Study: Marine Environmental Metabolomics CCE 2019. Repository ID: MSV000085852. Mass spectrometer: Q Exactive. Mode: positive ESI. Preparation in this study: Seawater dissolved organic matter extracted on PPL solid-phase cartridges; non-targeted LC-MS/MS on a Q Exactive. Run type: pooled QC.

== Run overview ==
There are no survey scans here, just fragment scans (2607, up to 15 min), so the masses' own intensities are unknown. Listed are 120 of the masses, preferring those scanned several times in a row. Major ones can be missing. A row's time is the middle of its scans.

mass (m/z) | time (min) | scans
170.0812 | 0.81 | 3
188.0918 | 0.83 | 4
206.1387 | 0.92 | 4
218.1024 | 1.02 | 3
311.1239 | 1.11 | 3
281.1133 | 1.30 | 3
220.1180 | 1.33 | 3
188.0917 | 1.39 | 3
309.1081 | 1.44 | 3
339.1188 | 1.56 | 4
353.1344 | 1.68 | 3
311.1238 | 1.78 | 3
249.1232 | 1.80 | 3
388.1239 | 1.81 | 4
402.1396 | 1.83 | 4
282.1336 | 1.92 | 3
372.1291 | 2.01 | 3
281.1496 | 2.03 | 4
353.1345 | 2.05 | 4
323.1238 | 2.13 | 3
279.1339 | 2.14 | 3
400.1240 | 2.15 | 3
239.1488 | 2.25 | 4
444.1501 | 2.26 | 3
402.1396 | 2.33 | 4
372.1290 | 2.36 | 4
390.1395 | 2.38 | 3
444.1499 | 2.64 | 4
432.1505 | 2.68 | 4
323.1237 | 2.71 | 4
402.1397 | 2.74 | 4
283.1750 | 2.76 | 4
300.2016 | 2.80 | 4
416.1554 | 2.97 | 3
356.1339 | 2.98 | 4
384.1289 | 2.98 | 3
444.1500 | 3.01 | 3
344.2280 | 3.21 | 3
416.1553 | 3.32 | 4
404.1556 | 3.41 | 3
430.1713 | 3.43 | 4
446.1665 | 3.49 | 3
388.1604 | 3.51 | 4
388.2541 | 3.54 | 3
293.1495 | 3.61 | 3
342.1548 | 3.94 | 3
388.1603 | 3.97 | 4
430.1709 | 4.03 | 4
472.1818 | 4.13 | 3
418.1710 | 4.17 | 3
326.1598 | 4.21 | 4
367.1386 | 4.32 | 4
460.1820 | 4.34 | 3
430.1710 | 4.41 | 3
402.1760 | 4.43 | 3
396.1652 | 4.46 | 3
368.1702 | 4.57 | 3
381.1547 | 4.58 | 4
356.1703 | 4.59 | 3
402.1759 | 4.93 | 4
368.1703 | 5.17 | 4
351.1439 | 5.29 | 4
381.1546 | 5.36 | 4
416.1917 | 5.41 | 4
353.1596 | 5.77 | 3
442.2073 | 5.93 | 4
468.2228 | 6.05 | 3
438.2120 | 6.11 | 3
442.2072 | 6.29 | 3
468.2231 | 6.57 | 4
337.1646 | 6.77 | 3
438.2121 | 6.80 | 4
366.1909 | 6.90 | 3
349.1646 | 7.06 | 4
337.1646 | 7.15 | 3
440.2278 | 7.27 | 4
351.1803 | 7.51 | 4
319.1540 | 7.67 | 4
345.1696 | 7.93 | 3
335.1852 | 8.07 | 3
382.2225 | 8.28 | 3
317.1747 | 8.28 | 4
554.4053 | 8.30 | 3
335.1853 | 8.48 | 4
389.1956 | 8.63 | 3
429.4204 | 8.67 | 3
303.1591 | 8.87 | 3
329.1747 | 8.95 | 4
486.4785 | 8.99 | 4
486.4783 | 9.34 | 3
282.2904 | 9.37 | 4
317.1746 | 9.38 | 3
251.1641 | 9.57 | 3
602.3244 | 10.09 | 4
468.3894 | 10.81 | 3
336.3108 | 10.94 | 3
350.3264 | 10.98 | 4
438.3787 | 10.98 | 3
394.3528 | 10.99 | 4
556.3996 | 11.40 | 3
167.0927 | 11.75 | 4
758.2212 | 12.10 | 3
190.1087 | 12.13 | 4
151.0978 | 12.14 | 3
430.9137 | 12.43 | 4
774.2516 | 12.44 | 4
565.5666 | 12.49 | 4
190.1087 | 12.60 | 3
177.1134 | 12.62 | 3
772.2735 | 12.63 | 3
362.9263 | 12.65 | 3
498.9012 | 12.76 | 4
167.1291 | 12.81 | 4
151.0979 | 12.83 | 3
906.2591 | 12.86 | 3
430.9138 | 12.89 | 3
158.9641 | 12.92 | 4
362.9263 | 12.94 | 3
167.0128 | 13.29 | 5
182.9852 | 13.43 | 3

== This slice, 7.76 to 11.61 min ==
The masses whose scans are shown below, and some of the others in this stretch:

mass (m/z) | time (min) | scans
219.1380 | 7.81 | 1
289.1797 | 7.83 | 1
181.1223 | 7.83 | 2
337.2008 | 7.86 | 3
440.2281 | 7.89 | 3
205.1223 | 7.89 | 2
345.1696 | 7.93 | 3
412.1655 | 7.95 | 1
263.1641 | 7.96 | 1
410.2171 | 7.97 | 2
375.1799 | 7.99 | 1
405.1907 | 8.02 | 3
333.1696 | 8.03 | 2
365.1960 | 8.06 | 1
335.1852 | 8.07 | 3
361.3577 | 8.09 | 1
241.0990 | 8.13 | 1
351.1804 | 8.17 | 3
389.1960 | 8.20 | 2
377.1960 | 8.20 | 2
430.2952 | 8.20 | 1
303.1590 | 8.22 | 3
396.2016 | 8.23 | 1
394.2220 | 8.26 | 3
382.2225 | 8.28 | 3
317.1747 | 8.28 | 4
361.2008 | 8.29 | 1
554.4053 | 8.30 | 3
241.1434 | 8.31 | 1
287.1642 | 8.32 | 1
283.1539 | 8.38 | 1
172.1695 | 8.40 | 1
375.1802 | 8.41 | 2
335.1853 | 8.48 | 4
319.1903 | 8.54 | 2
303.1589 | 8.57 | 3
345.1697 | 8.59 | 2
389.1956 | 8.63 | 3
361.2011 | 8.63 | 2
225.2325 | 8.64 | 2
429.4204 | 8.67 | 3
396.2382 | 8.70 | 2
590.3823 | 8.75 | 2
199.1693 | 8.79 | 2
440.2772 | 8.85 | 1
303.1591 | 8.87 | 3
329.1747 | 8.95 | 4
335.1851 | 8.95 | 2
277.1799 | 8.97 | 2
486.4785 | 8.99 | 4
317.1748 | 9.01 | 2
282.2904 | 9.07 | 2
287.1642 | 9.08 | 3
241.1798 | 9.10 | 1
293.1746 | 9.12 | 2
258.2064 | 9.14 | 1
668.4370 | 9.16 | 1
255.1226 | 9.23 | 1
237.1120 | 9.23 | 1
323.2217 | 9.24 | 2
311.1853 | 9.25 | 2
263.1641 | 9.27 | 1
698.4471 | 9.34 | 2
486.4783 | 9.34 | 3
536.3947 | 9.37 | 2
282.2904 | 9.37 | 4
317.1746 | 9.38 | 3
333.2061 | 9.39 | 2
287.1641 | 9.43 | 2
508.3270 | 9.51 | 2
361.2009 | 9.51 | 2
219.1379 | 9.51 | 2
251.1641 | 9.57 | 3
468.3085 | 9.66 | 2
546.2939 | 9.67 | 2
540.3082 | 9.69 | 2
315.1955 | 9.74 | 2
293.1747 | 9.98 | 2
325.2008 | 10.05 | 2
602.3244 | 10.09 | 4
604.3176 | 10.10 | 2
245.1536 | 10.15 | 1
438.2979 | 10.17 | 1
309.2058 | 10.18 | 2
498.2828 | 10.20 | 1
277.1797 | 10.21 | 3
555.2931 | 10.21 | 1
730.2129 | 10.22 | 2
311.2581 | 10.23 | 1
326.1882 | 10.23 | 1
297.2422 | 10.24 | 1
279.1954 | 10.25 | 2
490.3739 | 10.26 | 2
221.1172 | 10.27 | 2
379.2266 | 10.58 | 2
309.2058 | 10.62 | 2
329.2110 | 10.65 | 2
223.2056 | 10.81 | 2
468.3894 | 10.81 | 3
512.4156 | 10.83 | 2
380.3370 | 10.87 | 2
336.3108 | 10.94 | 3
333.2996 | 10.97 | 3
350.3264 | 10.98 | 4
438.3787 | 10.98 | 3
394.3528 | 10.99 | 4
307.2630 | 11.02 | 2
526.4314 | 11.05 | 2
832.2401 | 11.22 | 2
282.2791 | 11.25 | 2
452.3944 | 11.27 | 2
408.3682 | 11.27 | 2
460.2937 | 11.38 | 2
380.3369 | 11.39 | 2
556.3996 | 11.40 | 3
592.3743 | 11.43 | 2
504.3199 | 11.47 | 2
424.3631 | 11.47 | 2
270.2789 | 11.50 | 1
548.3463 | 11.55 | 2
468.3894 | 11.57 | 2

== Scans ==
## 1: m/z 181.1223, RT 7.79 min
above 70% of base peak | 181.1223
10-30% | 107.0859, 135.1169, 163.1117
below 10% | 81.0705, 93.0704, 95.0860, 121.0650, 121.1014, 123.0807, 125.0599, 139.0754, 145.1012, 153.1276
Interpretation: Neutral formula C11H16O2 ([M+H]+); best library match Dihydroactinidiolide, SMILES CC1(C)CCCC2(C)OC(=O)C=C12.
Peak assignments:
  81.0705 C6H9+
  93.0704 C7H9+ loss of C4H8O2
  95.0860 C7H11+ loss of C4H6O2
  107.0859 C8H11+ loss of C3H6O2
  121.0650 C8H9O+ loss of C3H8O
  121.1014 C9H13+ loss of C2H4O2
  123.0807 C8H11O+ loss of C3H6O
  125.0599 C7H9O2+ loss of C4H8
  135.1169 C10H15+ loss of CH2O2
  139.0754 C8H11O2+ loss of C3H6
  153.1276 C10H17O+ loss of CO
  163.1117 C11H15O+ loss of H2O
  181.1223 C11H17O2+ precursor

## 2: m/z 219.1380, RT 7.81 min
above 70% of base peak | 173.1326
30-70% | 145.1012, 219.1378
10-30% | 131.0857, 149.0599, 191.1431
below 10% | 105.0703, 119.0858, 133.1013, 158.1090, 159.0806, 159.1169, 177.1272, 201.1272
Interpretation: Ion formula C14H19O2+; adduct and structure open. (p = 1.00).
Peak assignments:
  105.0703 C8H9+
  119.0858 C9H11+
  131.0857 C10H11+ loss of C4H8O2
  149.0599 C9H9O2+ loss of C5H10
  159.0806 C11H11O+ loss of C3H8O
  159.1169 C12H15+ loss of C2H4O2
  173.1326 C13H17+ loss of CH2O2
  177.1272 C12H17O+ loss of C2H2O
  191.1431 C13H19O+ loss of CO
  201.1272 C14H17O+ loss of H2O
  219.1378 C14H19O2+ precursor

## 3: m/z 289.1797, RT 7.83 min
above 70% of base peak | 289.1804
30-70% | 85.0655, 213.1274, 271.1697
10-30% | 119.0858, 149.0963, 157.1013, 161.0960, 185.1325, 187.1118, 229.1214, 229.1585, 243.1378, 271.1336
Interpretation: Ion formula C18H25O3+; adduct and structure open. (p = 1.00).
Peak assignments:
  85.0655 C5H9O+
  119.0858 C9H11+
  149.0963 C10H13O+
  157.1013 C12H13+
  161.0960 C11H13O+
  185.1325 C14H17+
  187.1118 C13H15O+
  213.1274 C15H17O+ loss of C3H8O2
  271.1697 C18H23O2+ loss of H2O
  289.1804 C18H25O3+ precursor

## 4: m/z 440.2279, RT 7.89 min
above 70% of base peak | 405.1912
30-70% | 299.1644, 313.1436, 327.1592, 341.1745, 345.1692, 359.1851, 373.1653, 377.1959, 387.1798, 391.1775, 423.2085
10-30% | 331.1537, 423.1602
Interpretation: Likely formula C22H30O8 ([M+NH4]+, ion C22H34NO8+). (p = 0.96).
Peak assignments:
  299.1644 C19H23O3+
  313.1436 C19H21O4+
  373.1653 C21H25O6+
  391.1775 C21H27O7+
  405.1912 C22H29O7+ loss of H2O + NH3

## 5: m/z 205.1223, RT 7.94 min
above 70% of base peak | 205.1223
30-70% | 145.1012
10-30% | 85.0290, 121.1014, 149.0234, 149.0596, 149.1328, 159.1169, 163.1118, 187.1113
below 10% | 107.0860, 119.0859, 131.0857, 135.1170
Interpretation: Ion formula C13H17O2+; adduct and structure open. (p = 0.99).
Peak assignments:
  85.0290 C4H5O2+
  107.0860 C8H11+ loss of C5H6O2
  119.0859 C9H11+ loss of C4H6O2
  121.1014 C9H13+ loss of C4H4O2
  131.0857 C10H11+ loss of C3H6O2
  135.1170 C10H15+ loss of C3H2O2
  149.0596 C9H9O2+ loss of C4H8
  149.1328 C11H17+ loss of C2O2
  159.1169 C12H15+ loss of CH2O2
  163.1118 C11H15O+ loss of C2H2O
  205.1223 C13H17O2+ precursor

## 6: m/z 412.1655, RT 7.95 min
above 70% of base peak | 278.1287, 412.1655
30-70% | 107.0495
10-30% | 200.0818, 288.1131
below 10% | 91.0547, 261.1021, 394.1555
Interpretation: Coelenteramide, C25H21N3O3, [M+H]+, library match (level 2). SMILES c1cc(O)ccc1-c1cnc(N=C(O)Cc2ccc(O)cc2)c(Cc2ccccc2)n1.
Peak assignments:
  91.0547 C7H7+ benzyl/tropylium
  107.0495 C7H7O+ hydroxybenzyl
  200.0818 C11H10N3O+
  394.1555 C25H20N3O2+ loss of H2O
  412.1655 C25H22N3O3+ precursor

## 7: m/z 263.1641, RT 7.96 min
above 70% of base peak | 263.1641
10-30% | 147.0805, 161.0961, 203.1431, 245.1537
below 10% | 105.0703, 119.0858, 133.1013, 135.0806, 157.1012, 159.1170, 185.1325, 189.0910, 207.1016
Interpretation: Ion formula C16H23O3+; adduct and structure open. (p = 1.00).
Peak assignments:
  105.0703 C8H9+
  119.0858 C9H11+
  135.0806 C9H11O+
  147.0805 C10H11O+
  157.1012 C12H13+
  159.1170 C12H15+
  161.0961 C11H13O+
  185.1325 C14H17+ loss of C2H6O3
  189.0910 C12H13O2+ loss of C4H10O
  203.1431 C14H19O+ loss of C2H4O2
  207.1016 C12H15O3+ loss of C4H8
  245.1537 C16H21O2+ loss of H2O
  263.1641 C16H23O3+ precursor

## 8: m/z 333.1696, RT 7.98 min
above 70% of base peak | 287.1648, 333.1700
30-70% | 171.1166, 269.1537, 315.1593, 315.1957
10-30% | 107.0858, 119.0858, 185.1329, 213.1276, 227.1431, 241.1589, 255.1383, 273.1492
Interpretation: Ion formula C19H25O5+; adduct and structure open. (p = 1.00).
Peak assignments:
  107.0858 C8H11+
  119.0858 C9H11+
  171.1166 C13H15+
  185.1329 C14H17+
  213.1276 C15H17O+
  227.1431 C16H19O+
  241.1589 C17H21O+ loss of C2H4O4
  255.1383 C17H19O2+ loss of C2H6O3
  269.1537 C18H21O2+ loss of CH2O2 + H2O
  273.1492 C17H21O3+ loss of C2H4O2
  287.1648 C18H23O3+ loss of CH2O2
  315.1593 C19H23O4+ loss of H2O
  333.1700 C19H25O5+ precursor

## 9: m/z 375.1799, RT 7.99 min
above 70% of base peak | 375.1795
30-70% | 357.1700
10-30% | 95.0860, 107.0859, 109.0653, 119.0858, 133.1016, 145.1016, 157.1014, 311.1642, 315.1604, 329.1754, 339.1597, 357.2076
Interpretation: Ion formula C21H27O6+; adduct and structure open. (p = 1.00).
Peak assignments:
  95.0860 C7H11+
  107.0859 C8H11+
  109.0653 C7H9O+
  119.0858 C9H11+
  157.1014 C12H13+
  315.1604 C19H23O4+ loss of C2H4O2
  329.1754 C20H25O4+ loss of CH2O2
  339.1597 C21H23O4+ loss of 2 H2O
  357.1700 C21H25O5+ loss of H2O
  375.1795 C21H27O6+ precursor

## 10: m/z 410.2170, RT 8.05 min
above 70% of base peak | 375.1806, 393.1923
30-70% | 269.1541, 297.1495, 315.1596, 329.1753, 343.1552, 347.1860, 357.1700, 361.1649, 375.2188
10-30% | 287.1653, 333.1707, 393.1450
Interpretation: Likely formula C21H28O7 ([M+NH4]+, ion C21H32NO7+). (p = 0.94).
Peak assignments:
  269.1541 C18H21O2+
  287.1653 C18H23O3+
  297.1495 C19H21O3+
  315.1596 C19H23O4+
  329.1753 C20H25O4+
  333.1707 C19H25O5+ loss of C2H7NO2
  343.1552 C20H23O5+
  347.1860 C20H27O5+ loss of CH5NO2
  357.1700 C21H25O5+ loss of 2 H2O + NH3
  361.1649 C20H25O6+
  375.1806 C21H27O6+ loss of H2O + NH3
  393.1923 C21H29O7+ loss of NH3

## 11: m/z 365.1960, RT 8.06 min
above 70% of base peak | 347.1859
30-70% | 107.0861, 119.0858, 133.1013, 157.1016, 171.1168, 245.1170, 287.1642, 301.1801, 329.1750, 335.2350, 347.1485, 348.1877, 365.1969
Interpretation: Likely formula C20H28O6 ([M+H]+, ion C20H29O6+). (p = 0.95).
Peak assignments:
  107.0861 C8H11+
  119.0858 C9H11+
  157.1016 C12H13+
  171.1168 C13H15+
  287.1642 C18H23O3+ loss of C2H6O3
  301.1801 C19H25O3+ loss of CH2O2 + H2O
  329.1750 C20H25O4+ loss of 2 H2O
  347.1859 C20H27O5+ loss of H2O
  365.1969 C20H29O6+ precursor

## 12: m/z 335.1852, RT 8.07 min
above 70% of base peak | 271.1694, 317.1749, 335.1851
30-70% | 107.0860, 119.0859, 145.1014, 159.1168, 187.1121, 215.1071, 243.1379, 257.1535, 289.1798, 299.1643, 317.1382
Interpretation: Ion formula C19H27O5+; adduct and structure open. (p = 1.00).
Peak assignments:
  107.0860 C8H11+
  119.0859 C9H11+
  159.1168 C12H15+
  187.1121 C13H15O+
  215.1071 C14H15O2+
  243.1379 C16H19O2+ loss of C3H8O3
  257.1535 C17H21O2+ loss of C2H6O3
  271.1694 C18H23O2+ loss of CH2O2 + H2O
  299.1643 C19H23O3+ loss of 2 H2O
  317.1749 C19H25O4+ loss of H2O
  335.1851 C19H27O5+ precursor

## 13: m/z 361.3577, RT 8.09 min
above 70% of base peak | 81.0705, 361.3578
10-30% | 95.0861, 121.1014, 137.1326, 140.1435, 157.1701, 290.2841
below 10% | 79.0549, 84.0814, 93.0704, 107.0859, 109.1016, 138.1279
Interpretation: Likely formula C24H44N2 ([M+H]+, ion C24H45N2+). (p = 0.95).
Possible structures for C24H44N2 [M+H]+ (probability):
  0.21 CC(C)=CCCC(C)=CCCC(C)=CCN(CC=C(C)C)CCCCN (in silico)
  0.79 something else
Peak assignments:
  79.0549 C6H7+
  81.0705 C6H9+
  84.0814 C5H10N+
  93.0704 C7H9+
  95.0861 C7H11+
  107.0859 C8H11+
  109.1016 C8H13+
  121.1014 C9H13+
  137.1326 C10H17+
  138.1279 C9H16N+
  140.1435 C9H18N+
  157.1701 C9H21N2+
  361.3578 C24H45N2+ precursor

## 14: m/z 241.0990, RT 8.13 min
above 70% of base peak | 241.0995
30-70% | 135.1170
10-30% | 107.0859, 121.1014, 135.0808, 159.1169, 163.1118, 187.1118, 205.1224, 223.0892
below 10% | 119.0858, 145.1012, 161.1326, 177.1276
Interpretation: Ion formula C13H18ClO2+; adduct and structure open. (p = 0.99).
Peak assignments:
  107.0859 C8H11+
  119.0858 C9H11+
  121.1014 C9H13+
  135.0808 C9H11O+
  135.1170 C10H15+
  159.1169 C12H15+ loss of CH3ClO2
  161.1326 C12H17+ loss of CHClO2
  163.1118 C11H15O+ loss of C2H3ClO
  177.1276 C12H17O+ loss of CHClO
  187.1118 C13H15O+
  205.1224 C13H17O2+ loss of HCl
  223.0892 C13H16ClO+ loss of H2O
  241.0995 C13H18ClO2+ precursor

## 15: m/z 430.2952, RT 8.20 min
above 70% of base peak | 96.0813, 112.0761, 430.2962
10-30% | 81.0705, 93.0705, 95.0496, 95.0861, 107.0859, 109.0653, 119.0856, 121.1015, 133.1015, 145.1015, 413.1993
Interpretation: Ion formula C26H40NO4+; adduct and structure open. (p = 0.98).
Peak assignments:
  81.0705 C6H9+
  93.0705 C7H9+
  95.0496 C6H7O+
  95.0861 C7H11+
  96.0813 C6H10N+
  107.0859 C8H11+
  109.0653 C7H9O+
  112.0761 C6H10NO+
  119.0856 C9H11+
  121.1015 C9H13+
  430.2962 C26H40NO4+ precursor

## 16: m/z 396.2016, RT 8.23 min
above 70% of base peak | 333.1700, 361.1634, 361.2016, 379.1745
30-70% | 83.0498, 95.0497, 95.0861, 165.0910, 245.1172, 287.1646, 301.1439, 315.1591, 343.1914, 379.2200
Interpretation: Likely formula C20H26O7 ([M+NH4]+, ion C20H30NO7+). (p = 0.94).
Peak assignments:
  83.0498 C5H7O+
  95.0497 C6H7O+
  95.0861 C7H11+
  165.0910 C10H13O2+
  245.1172 C15H17O3+
  287.1646 C18H23O3+
  301.1439 C18H21O4+
  333.1700 C19H25O5+ loss of CH5NO2

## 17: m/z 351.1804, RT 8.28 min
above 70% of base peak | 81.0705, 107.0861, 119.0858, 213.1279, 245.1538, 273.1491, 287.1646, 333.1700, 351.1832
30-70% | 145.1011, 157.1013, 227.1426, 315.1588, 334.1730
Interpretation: Ion formula C19H27O6+; adduct and structure open. (p = 1.00).
Peak assignments:
  81.0705 C6H9+
  107.0861 C8H11+
  119.0858 C9H11+
  157.1013 C12H13+
  213.1279 C15H17O+
  245.1538 C16H21O2+
  273.1491 C17H21O3+ loss of C2H6O3
  287.1646 C18H23O3+ loss of CH2O2 + H2O
  333.1700 C19H25O5+ loss of H2O
  351.1832 C19H27O6+ precursor

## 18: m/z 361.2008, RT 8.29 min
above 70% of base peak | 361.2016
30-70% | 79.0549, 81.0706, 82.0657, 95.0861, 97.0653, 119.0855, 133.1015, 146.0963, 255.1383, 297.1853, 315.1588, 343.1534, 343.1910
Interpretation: Ion formula C21H29O5+; adduct and structure open. (p = 1.00).
Possible structures for C21H28O5 [M+H]+ (probability):
  0.12 Cortisone, CC12CCC(=O)C=C1CCC1C2C(=O)CC2(C)C1CCC2(O)C(=O)CO
  0.88 something else
Peak assignments:
  79.0549 C6H7+
  81.0706 C6H9+
  95.0861 C7H11+
  97.0653 C6H9O+
  119.0855 C9H11+
  255.1383 C17H19O2+
  297.1853 C20H25O2+ loss of CH2O2 + H2O
  343.1910 C21H27O4+ loss of H2O
  361.2016 C21H29O5+ precursor

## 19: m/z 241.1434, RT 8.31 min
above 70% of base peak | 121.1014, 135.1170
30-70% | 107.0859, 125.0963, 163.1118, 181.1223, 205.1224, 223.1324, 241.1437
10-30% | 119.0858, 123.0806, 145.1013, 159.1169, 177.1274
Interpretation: Likely formula C13H20O4 ([M+H]+, ion C13H21O4+). (p = 0.96).
Peak assignments:
  107.0859 C8H11+
  119.0858 C9H11+
  121.1014 C9H13+
  123.0806 C8H11O+
  125.0963 C8H13O+
  135.1170 C10H15+
  159.1169 C12H15+
  163.1118 C11H15O+ loss of C2H6O3
  177.1274 C12H17O+ loss of CH2O2 + H2O
  181.1223 C11H17O2+ loss of C2H4O2
  205.1224 C13H17O2+ loss of 2 H2O
  241.1437 C13H21O4+ precursor

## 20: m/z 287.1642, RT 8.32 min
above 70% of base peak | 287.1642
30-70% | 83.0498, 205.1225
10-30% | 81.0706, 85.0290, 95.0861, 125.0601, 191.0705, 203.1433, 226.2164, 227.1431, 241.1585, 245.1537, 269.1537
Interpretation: Ion formula C18H23O3+; adduct and structure open. (p = 0.99).
Peak assignments:
  81.0706 C6H9+
  83.0498 C5H7O+
  85.0290 C4H5O2+
  95.0861 C7H11+
  125.0601 C7H9O2+
  191.0705 C11H11O3+ loss of C7H12
  203.1433 C14H19O+ loss of C4H4O2
  205.1225 C13H17O2+ loss of C5H6O
  227.1431 C16H19O+ loss of C2H4O2
  245.1537 C16H21O2+ loss of C2H2O
  269.1537 C18H21O2+ loss of H2O
  287.1642 C18H23O3+ precursor

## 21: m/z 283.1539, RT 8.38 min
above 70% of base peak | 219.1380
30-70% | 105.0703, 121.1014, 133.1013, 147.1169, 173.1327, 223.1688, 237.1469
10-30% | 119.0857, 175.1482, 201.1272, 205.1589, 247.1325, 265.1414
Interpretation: Likely formula C15H22O5 ([M+H]+, ion C15H23O5+). (p = 0.92).
Peak assignments:
  105.0703 C8H9+
  119.0857 C9H11+
  121.1014 C9H13+
  147.1169 C11H15+
  173.1327 C13H17+
  175.1482 C13H19+
  201.1272 C14H17O+
  205.1589 C14H21O+ loss of CH2O4
  219.1380 C14H19O2+ loss of CH2O2 + H2O

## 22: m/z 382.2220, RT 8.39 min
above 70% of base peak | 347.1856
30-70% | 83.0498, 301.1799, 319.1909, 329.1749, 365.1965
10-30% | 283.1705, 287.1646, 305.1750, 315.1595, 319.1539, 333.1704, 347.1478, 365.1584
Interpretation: Likely formula C20H28O6 ([M+NH4]+, ion C20H32NO6+). (p = 0.96).
Peak assignments:
  83.0498 C5H7O+
  283.1705 C19H23O2+
  287.1646 C18H23O3+
  305.1750 C18H25O4+ loss of C2H7NO2
  315.1595 C19H23O4+
  319.1909 C19H27O4+ loss of CH5NO2
  333.1704 C19H25O5+
  347.1856 C20H27O5+ loss of H2O + NH3
  365.1965 C20H29O6+ loss of NH3

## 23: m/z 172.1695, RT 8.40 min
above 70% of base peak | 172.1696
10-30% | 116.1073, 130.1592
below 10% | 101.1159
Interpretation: Likely formula C10H21NO ([M+H]+, ion C10H22NO+). (p = 0.95).
Possible structures for C10H21NO [M+H]+ (probability):
  0.40 N,N-Dibutylacetamide, CCCCN(CCCC)C(C)=O
  0.03 N-ethyl-N-(3-methylpentyl)acetamide, CCC(C)CCN(CC)C(C)=O
  0.57 something else
Peak assignments:
  116.1073 C6H14NO+ loss of C4H8
  130.1592 C8H20N+ loss of C2H2O
  172.1696 C10H22NO+ precursor

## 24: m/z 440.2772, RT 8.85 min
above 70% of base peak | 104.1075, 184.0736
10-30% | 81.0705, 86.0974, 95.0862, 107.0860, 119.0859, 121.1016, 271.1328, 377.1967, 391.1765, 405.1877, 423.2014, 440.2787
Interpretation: Lipid: LPC 12:0 (C20H42NO7P, [M+H]+).
Peak assignments:
  81.0705 C6H9+
  86.0974 C5H12N+
  95.0862 C7H11+
  104.1075 C5H14NO+
  107.0860 C8H11+
  119.0859 C9H11+
  121.1016 C9H13+
  184.0736 C5H15NO4P+
  440.2787 C20H43NO7P+ precursor

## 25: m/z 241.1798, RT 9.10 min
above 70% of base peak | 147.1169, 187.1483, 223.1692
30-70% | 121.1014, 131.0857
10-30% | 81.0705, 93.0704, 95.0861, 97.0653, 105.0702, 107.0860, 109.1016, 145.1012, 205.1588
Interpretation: Tentatively the lipid FA 14:2;O (C14H24O3, [M+H]+). (p = 0.51).
Peak assignments:
  81.0705 C6H9+
  93.0704 C7H9+
  95.0861 C7H11+
  97.0653 C6H9O+
  105.0702 C8H9+
  107.0860 C8H11+
  109.1016 C8H13+
  121.1014 C9H13+
  131.0857 C10H11+
  147.1169 C11H15+
  187.1483 C14H19+ loss of 3 H2O
  205.1588 C14H21O+ loss of 2 H2O
  223.1692 C14H23O2+ loss of H2O

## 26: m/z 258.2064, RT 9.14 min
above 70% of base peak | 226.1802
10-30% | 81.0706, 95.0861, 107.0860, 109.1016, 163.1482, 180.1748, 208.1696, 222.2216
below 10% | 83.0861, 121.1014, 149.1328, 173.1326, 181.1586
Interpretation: Elutes with scan 25, and together they fit one molecule, C14H24O3, as [M+H]+ there and [M+NH4]+ here. That would make the ion C14H28NO3+.
Possible structures for C14H27NO3 [M+H]+ (probability):
  0.09 COC(=O)CCCCCCCCCCCC(N)=O (in silico)
  0.03 14-amino-14-oxotetradecanoic acid, NC(=O)CCCCCCCCCCCCC(=O)O (in silico)
  0.88 something else
Peak assignments:
  81.0706 C6H9+
  83.0861 C6H11+
  95.0861 C7H11+
  107.0860 C8H11+
  109.1016 C8H13+
  121.1014 C9H13+
  149.1328 C11H17+
  163.1482 C12H19+
  173.1326 C13H17+
  180.1748 C12H22N+ loss of C2H6O3
  181.1586 C12H21O+ loss of C2H7NO2
  208.1696 C13H22NO+
  226.1802 C13H24NO2+ loss of CH4O

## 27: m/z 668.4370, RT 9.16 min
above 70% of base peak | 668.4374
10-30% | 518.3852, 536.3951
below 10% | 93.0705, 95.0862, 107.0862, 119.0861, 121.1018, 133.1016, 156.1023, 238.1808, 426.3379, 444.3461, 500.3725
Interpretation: Ion formula probably C36H62NO10+. (p = 0.84).
Peak assignments:
  93.0705 C7H9+
  95.0862 C7H11+
  107.0862 C8H11+
  119.0861 C9H11+
  121.1018 C9H13+
  156.1023 C8H14NO2+
  238.1808 C14H24NO2+
  426.3379 C28H44NO2+
  518.3852 C31H52NO5+
  536.3951 C31H54NO6+
  668.4374 C36H62NO10+ precursor

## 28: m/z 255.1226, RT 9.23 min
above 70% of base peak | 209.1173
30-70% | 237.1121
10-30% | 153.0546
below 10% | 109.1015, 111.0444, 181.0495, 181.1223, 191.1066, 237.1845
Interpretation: Likely formula C13H18O5 ([M+H]+, ion C13H19O5+). (p = 0.95).
Possible structures for C13H18O5 [M+H]+ (probability):
  0.26 CC(=O)C(CC(=O)O)C1=C(O)CC(C)(C)CC1=O
  0.22 CC1(C)CC(=O)C(=C(O)CCCC(=O)O)C(=O)C1
  0.09 CC1(C)CC2(C)CC(=O)C1C(C(=O)O)C2C(=O)O
  0.43 something else
Peak assignments:
  111.0444 C6H7O2+
  153.0546 C8H9O3+
  181.1223 C11H17O2+ loss of C2H2O3
  191.1066 C12H15O2+ loss of CH2O2 + H2O
  209.1173 C12H17O3+ loss of CH2O2
  237.1121 C13H17O4+ loss of H2O

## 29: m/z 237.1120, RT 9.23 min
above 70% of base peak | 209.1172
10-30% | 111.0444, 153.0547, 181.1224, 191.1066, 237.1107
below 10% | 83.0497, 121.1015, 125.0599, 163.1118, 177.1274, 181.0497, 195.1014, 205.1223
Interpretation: Elutes with scan 28, and the two masses fit one molecule, C13H18O5, as [M+H]+ there and [M+H-H2O]+ here. The ion is then C13H17O4+.
Possible structures for C13H16O4 [M+H]+ (probability):
  0.06 CC1(C)CC(=O)C2=C(C1)OC1OC(=O)CC21C
  0.06 CC1(C)CC(=O)C2=C(C1)OC1(CCC(=O)O1)C2
  0.88 something else
Peak assignments:
  83.0497 C5H7O+
  111.0444 C6H7O2+
  121.1015 C9H13+
  125.0599 C7H9O2+
  153.0547 C8H9O3+ loss of C5H8O
  163.1118 C11H15O+ loss of C2H2O3
  181.0497 C9H9O4+ loss of C4H8
  181.1224 C11H17O2+ loss of C2O2
  191.1066 C12H15O2+ loss of CH2O2
  195.1014 C11H15O3+ loss of C2H2O
  209.1172 C12H17O3+ loss of CO
  237.1107 C13H17O4+ precursor

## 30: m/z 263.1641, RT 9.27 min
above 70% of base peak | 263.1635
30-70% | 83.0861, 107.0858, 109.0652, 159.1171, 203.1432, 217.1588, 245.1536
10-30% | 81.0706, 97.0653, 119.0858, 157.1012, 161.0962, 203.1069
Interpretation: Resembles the [M+H]+ spectrum of parthenolide (C=C1C(=O)OC2C1CCC(C)=CCCC1(C)OC21, m/z 249.1485); the precursor differs by +CH2. (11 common, 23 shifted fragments) Formula C16H22O3, [M+H]+. The link is tentative.
Peak assignments:
  81.0706 C6H9+
  83.0861 C6H11+
  107.0858 C8H11+
  109.0652 C7H9O+
  119.0858 C9H11+
  157.1012 C12H13+
  159.1171 C12H15+
  161.0962 C11H13O+
  203.1069 C13H15O2+ loss of C3H8O
  203.1432 C14H19O+ loss of C2H4O2
  217.1588 C15H21O+ loss of CH2O2
  245.1536 C16H21O2+ loss of H2O
  263.1635 C16H23O3+ precursor

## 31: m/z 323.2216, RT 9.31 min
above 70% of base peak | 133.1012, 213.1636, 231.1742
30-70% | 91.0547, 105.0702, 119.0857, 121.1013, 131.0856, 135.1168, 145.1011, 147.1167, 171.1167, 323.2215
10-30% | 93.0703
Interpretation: Ion formula C19H31O4+; adduct and structure open. (p = 1.00).
Peak assignments:
  91.0547 C7H7+
  93.0703 C7H9+
  105.0702 C8H9+
  119.0857 C9H11+
  121.1013 C9H13+
  131.0856 C10H11+
  135.1168 C10H15+
  147.1167 C11H15+
  171.1167 C13H15+
  213.1636 C16H21+
  323.2215 C19H31O4+ precursor

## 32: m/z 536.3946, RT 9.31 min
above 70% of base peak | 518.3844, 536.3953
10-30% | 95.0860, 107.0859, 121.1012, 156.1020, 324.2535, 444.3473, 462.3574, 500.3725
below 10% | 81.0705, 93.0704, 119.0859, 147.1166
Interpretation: Ion formula C31H54NO6+; adduct and structure open. (p = 1.00).
Peak assignments:
  81.0705 C6H9+
  93.0704 C7H9+
  95.0860 C7H11+
  107.0859 C8H11+
  119.0859 C9H11+
  121.1012 C9H13+
  147.1166 C11H15+
  156.1020 C8H14NO2+
  518.3844 C31H52NO5+ loss of H2O
  536.3953 C31H54NO6+ precursor

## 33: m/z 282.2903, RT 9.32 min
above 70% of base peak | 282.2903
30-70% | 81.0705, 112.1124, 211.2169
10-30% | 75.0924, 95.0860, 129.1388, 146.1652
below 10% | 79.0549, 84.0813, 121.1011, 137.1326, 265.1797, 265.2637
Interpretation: Likely formula C17H35N3 ([M+H]+, ion C17H36N3+). (p = 0.98).
Possible structures for C17H35N3 [M+H]+ (probability):
  0.08 CC(C)=CCCC(C)=CCNCCCNCCCCN (in silico)
  0.06 CC(C)=CCCC(C)=CCNCCCCNCCCN (in silico)
  0.86 something else
Peak assignments:
  75.0924 C3H11N2+
  79.0549 C6H7+
  81.0705 C6H9+
  84.0813 C5H10N+
  95.0860 C7H11+
  112.1124 C7H14N+
  129.1388 C7H17N2+
  137.1326 C10H17+
  146.1652 C7H20N3+
  211.2169 C13H27N2+ loss of C4H9N
  282.2903 C17H36N3+ precursor

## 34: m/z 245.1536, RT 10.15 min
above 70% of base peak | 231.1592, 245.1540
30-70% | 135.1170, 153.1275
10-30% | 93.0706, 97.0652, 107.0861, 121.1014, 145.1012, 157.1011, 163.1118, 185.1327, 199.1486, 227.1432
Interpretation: Ion formula C16H21O2+; adduct and structure open. (p = 0.99).
Peak assignments:
  93.0706 C7H9+
  97.0652 C6H9O+
  107.0861 C8H11+
  121.1014 C9H13+
  135.1170 C10H15+
  153.1275 C10H17O+ loss of C6H4O
  157.1011 C12H13+ loss of C4H8O2
  163.1118 C11H15O+ loss of C5H6O
  185.1327 C14H17+ loss of C2H4O2
  199.1486 C15H19+ loss of CH2O2
  227.1432 C16H19O+ loss of H2O
  245.1540 C16H21O2+ precursor

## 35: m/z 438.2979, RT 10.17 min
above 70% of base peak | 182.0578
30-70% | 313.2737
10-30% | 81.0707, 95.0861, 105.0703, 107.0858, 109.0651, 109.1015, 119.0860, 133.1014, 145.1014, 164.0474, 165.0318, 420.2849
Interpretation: Likely formula C21H44NO6P ([M+H]+, ion C21H45NO6P+). This scan alone may not settle the call. (p = 0.88).
Peak assignments:
  81.0707 C6H9+
  95.0861 C7H11+
  105.0703 C8H9+
  107.0858 C8H11+
  109.0651 C7H9O+
  109.1015 C8H13+
  119.0860 C9H11+
  164.0474 C5H11NO3P+
  165.0318 C5H10O4P+
  182.0578 C5H13NO4P+

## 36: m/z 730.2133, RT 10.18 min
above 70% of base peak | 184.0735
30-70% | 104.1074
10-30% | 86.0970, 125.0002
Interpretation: Small ions: 104.1074 C5H14NO+, 86.0970 C5H12N+.

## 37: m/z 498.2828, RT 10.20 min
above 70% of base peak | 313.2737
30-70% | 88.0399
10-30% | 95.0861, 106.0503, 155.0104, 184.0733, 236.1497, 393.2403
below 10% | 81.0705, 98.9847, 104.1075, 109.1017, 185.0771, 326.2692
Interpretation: Ion formula C22H45NO9P+; adduct and structure open. (p = 1.00).
Peak assignments:
  81.0705 C6H9+
  88.0399 C3H6NO2+
  95.0861 C7H11+
  98.9847 H4O4P+
  104.1075 C5H14NO+
  106.0503 C3H8NO3+
  109.1017 C8H13+
  155.0104 C3H8O5P+
  184.0733 C5H15NO4P+
  236.1497 C10H22NO5+
  326.2692 C19H36NO3+

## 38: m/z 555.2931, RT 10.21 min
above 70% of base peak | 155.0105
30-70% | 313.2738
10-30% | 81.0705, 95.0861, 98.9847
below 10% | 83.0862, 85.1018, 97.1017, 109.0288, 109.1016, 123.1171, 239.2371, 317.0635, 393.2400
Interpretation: Probably LPI 16:0, C25H49O12P, as [M+H-H2O]+. (p = 0.83).
Peak assignments:
  81.0705 C6H9+
  83.0862 C6H11+
  85.1018 C6H13+
  95.0861 C7H11+
  97.1017 C7H13+
  98.9847 H4O4P+
  109.0288 C6H5O2+
  109.1016 C8H13+
  123.1171 C9H15+
  155.0105 C3H8O5P+
  239.2371 C16H31O+
  317.0635 C9H18O10P+

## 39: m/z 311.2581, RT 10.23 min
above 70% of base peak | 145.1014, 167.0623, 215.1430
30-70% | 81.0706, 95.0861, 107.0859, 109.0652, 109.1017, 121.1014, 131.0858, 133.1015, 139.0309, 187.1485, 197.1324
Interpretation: Ion formula C19H35O3+; adduct and structure open. This scan alone may not settle the call. (p = 0.95).
Peak assignments:
  81.0706 C6H9+
  95.0861 C7H11+
  107.0859 C8H11+
  109.0652 C7H9O+
  109.1017 C8H13+
  121.1014 C9H13+
  131.0858 C10H11+

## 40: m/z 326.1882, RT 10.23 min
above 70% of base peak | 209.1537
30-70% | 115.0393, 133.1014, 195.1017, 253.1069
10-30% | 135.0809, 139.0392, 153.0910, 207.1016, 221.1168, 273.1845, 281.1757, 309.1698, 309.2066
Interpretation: Small ions: 135.0809 C9H11O+, 115.0393 C5H7O3+.

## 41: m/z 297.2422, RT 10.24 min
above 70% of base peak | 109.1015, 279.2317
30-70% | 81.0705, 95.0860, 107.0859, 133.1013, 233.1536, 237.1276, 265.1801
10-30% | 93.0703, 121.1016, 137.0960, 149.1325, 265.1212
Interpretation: Likely formula C18H32O3 ([M+H]+, ion C18H33O3+). (p = 0.85).
Peak assignments:
  81.0705 C6H9+
  93.0703 C7H9+
  95.0860 C7H11+
  107.0859 C8H11+
  109.1015 C8H13+
  121.1016 C9H13+
  137.0960 C9H13O+
  149.1325 C11H17+

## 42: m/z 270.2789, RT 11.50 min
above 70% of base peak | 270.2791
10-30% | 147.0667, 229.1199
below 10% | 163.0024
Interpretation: Likely siloxane background ion. This scan alone may not settle the call. (p = 0.93)

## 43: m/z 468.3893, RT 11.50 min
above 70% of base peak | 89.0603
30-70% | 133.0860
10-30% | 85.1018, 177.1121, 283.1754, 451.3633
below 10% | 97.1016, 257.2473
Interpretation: Likely formula C24H50O7 ([M+NH4]+, ion C24H54NO7+). (p = 0.82). Likely class: Organooxygen compounds.
Possible structures for C24H50O7 [M+NH4]+ (probability):
  0.38 Hexaethylene glycol monododecyl ether, CCCCCCCCCCCCOCCOCCOCCOCCOCCOCCO
  0.05 CCCCCCCCCCC(C)OCCOCCOCCOCCOCCOCCO (in silico)
  0.57 something else
Peak assignments:
  85.1018 C6H13+
  283.1754 C12H27O7+
  451.3633 C24H51O7+ loss of NH3

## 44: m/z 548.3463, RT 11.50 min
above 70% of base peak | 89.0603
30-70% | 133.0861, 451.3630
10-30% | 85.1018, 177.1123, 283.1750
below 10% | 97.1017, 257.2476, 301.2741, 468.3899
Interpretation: [M+NH4]+ of C24H50O10S; a weak lead is CCCCCCCCCCCCOCCOCCOCCOCCOCCOCCOS(=O)(=O)O or something close to it. (p = 0.70).
Peak assignments:
  85.1018 C6H13+
  89.0603 C4H9O2+
  97.1017 C7H13+
  177.1123 C8H17O4+
  257.2476 C16H33O2+

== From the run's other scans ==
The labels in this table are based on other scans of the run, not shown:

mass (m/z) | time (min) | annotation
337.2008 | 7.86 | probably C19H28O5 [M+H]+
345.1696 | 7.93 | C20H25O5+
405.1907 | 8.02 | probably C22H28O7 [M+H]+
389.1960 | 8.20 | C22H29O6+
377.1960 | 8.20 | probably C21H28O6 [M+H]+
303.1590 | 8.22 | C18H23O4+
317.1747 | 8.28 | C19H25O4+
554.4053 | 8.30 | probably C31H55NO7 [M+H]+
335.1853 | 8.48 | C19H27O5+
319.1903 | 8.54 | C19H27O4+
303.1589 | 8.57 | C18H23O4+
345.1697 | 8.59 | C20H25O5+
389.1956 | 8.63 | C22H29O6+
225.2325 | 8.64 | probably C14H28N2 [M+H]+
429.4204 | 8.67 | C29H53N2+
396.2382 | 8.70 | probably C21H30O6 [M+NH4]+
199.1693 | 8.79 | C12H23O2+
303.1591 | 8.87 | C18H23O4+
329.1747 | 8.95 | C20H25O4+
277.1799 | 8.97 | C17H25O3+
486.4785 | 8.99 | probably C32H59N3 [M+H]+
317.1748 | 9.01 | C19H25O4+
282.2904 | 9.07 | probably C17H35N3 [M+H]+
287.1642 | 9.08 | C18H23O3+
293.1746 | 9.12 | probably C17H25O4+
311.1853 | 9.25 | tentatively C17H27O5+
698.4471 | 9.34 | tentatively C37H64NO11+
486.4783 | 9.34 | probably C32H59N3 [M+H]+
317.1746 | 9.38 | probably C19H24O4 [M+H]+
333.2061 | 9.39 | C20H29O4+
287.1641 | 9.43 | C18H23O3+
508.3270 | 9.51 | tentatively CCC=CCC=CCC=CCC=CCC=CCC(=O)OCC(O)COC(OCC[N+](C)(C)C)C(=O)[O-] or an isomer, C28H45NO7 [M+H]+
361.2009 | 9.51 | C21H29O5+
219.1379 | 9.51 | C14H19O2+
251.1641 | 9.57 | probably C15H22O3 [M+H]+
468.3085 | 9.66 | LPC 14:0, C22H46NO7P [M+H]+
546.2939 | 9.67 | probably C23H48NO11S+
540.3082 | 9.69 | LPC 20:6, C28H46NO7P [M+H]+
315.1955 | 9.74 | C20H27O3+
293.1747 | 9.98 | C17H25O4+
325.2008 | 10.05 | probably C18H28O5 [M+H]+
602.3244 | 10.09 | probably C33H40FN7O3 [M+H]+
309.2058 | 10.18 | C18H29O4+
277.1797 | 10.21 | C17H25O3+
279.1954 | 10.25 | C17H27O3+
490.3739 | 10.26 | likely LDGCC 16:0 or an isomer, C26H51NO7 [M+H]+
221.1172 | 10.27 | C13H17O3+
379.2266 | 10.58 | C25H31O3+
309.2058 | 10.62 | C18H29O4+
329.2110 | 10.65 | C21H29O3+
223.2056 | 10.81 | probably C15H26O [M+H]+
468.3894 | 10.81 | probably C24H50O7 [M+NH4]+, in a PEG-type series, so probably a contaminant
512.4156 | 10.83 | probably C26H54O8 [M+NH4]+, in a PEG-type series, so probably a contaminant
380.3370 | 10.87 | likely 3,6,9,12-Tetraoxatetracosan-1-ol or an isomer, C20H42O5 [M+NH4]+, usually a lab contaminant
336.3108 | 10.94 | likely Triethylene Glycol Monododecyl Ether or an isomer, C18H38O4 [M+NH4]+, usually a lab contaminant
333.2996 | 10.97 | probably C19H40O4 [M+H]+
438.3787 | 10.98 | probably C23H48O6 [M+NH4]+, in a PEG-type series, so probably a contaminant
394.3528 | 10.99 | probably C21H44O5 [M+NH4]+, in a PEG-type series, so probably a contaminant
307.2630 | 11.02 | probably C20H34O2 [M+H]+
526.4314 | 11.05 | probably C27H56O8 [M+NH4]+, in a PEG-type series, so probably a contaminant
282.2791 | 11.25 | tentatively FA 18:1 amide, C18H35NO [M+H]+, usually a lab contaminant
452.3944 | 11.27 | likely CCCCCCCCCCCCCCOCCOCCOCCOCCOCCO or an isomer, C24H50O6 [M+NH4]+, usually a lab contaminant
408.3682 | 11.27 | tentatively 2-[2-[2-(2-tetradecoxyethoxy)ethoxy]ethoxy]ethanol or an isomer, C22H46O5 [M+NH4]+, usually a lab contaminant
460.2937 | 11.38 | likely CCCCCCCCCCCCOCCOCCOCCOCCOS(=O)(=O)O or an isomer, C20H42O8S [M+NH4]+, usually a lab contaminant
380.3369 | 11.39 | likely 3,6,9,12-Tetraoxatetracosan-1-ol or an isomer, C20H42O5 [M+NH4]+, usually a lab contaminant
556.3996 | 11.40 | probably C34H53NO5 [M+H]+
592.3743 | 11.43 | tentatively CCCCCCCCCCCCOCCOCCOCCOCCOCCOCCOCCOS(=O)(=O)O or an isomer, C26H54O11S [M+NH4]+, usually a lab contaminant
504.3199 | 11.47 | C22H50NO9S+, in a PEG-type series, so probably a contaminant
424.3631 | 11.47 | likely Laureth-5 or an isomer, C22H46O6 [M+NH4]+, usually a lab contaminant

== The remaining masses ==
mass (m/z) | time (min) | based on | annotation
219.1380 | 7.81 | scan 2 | C14H19O2+
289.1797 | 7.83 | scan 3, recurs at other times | C18H25O3+ (perhaps background, or a peak's tail)
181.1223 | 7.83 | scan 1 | putatively Dihydroactinidiolide, C11H16O2 [M+H]+
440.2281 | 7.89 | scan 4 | probably C22H30O8 [M+NH4]+
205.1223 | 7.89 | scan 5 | C13H17O2+
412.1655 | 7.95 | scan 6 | putatively Coelenteramide, C25H21N3O3 [M+H]+
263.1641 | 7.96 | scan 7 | C16H23O3+
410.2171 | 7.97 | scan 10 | probably C21H28O7 [M+NH4]+
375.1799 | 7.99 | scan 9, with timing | probably [M+H-H2O]+ of the molecule that gives 410.2171 (C21H28O7)
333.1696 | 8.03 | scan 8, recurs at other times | C19H25O5+ (perhaps background, or a peak's tail)
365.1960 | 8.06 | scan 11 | probably C20H28O6 [M+H]+
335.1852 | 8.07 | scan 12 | C19H27O5+
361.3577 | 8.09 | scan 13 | probably C24H44N2 [M+H]+
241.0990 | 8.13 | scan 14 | C13H18ClO2+
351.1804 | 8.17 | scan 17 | C19H27O6+
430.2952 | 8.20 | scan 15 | C26H40NO4+
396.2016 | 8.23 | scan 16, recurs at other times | probably C20H26O7 [M+NH4]+ (perhaps background, or a peak's tail)
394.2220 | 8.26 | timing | probably [M+NH4]+ of the molecule that gives 377.1960 (C21H28O6)
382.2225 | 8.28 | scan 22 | probably C20H28O6 [M+NH4]+
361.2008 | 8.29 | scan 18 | C21H29O5+
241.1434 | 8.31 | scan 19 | probably C13H20O4 [M+H]+
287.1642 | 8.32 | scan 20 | C18H23O3+
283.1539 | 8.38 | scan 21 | probably C15H22O5 [M+H]+
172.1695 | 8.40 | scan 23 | probably C10H21NO [M+H]+
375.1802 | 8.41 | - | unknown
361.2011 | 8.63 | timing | probably [M+H-H2O]+ of the molecule that gives 396.2382 (C21H30O6)
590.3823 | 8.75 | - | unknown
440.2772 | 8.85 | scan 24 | LPC 12:0, C20H42NO7P [M+H]+
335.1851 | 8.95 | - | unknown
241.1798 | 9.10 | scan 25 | tentatively FA 14:2;O, C14H24O3 [M+H]+
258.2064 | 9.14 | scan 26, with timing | probably [M+NH4]+ of the molecule that gives 241.1798 (tentatively FA 14:2;O)
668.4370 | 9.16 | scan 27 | tentatively C36H62NO10+
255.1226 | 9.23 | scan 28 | probably C13H18O5 [M+H]+
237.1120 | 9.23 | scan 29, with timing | probably [M+H-H2O]+ of the molecule that gives 255.1226 (C13H18O5)
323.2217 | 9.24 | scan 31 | C19H31O4+
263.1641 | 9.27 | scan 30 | probably C16H22O3 [M+H]+
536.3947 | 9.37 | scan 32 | C31H54NO6+
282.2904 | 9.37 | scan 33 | probably C17H35N3 [M+H]+
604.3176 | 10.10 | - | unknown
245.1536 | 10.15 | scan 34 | C16H21O2+
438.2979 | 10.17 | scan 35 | probably C21H44NO6P [M+H]+
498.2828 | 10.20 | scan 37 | C22H45NO9P+
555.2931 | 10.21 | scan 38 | likely LPI 16:0, C25H49O12P [M+H-H2O]+
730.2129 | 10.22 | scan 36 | unknown
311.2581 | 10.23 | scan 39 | probably C19H35O3+
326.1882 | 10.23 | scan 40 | unknown
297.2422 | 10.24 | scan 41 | probably C18H32O3 [M+H]+
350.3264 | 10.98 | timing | probably [M+NH4]+ of the molecule that gives 333.2996 (C19H40O4)
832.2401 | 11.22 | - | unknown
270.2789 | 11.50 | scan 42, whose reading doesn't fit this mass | unknown
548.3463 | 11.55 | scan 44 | tentatively CCCCCCCCCCCCOCCOCCOCCOCCOCCOCCOS(=O)(=O)O or an isomer, C24H50O10S [M+NH4]+, usually a lab contaminant
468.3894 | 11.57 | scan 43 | probably C24H50O7 [M+NH4]+, in a PEG-type series, so probably a contaminant

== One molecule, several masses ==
- At 7.97 min, 2 masses probably come from one molecule, C21H28O7: 410.2171 [M+NH4]+ and 375.1799 [M+H-H2O]+.
- At 8.20 min, 2 masses probably come from one molecule, C21H28O6: 377.1960 [M+H]+ and 394.2220 [M+NH4]+.
- At 8.70 min, 2 masses probably come from one molecule, C21H30O6: 396.2382 [M+NH4]+ and 361.2011 [M+H-H2O]+.
- At 9.10 min, 2 masses probably come from one molecule, tentatively FA 14:2;O (C14H24O3): 241.1798 [M+H]+ and 258.2064 [M+NH4]+.
- At 9.23 min, 2 masses probably come from one molecule, C13H18O5: 255.1226 [M+H]+ and 237.1120 [M+H-H2O]+.
- At 10.97 min, 2 masses probably come from one molecule, C19H40O4: 333.2996 [M+H]+ and 350.3264 [M+NH4]+.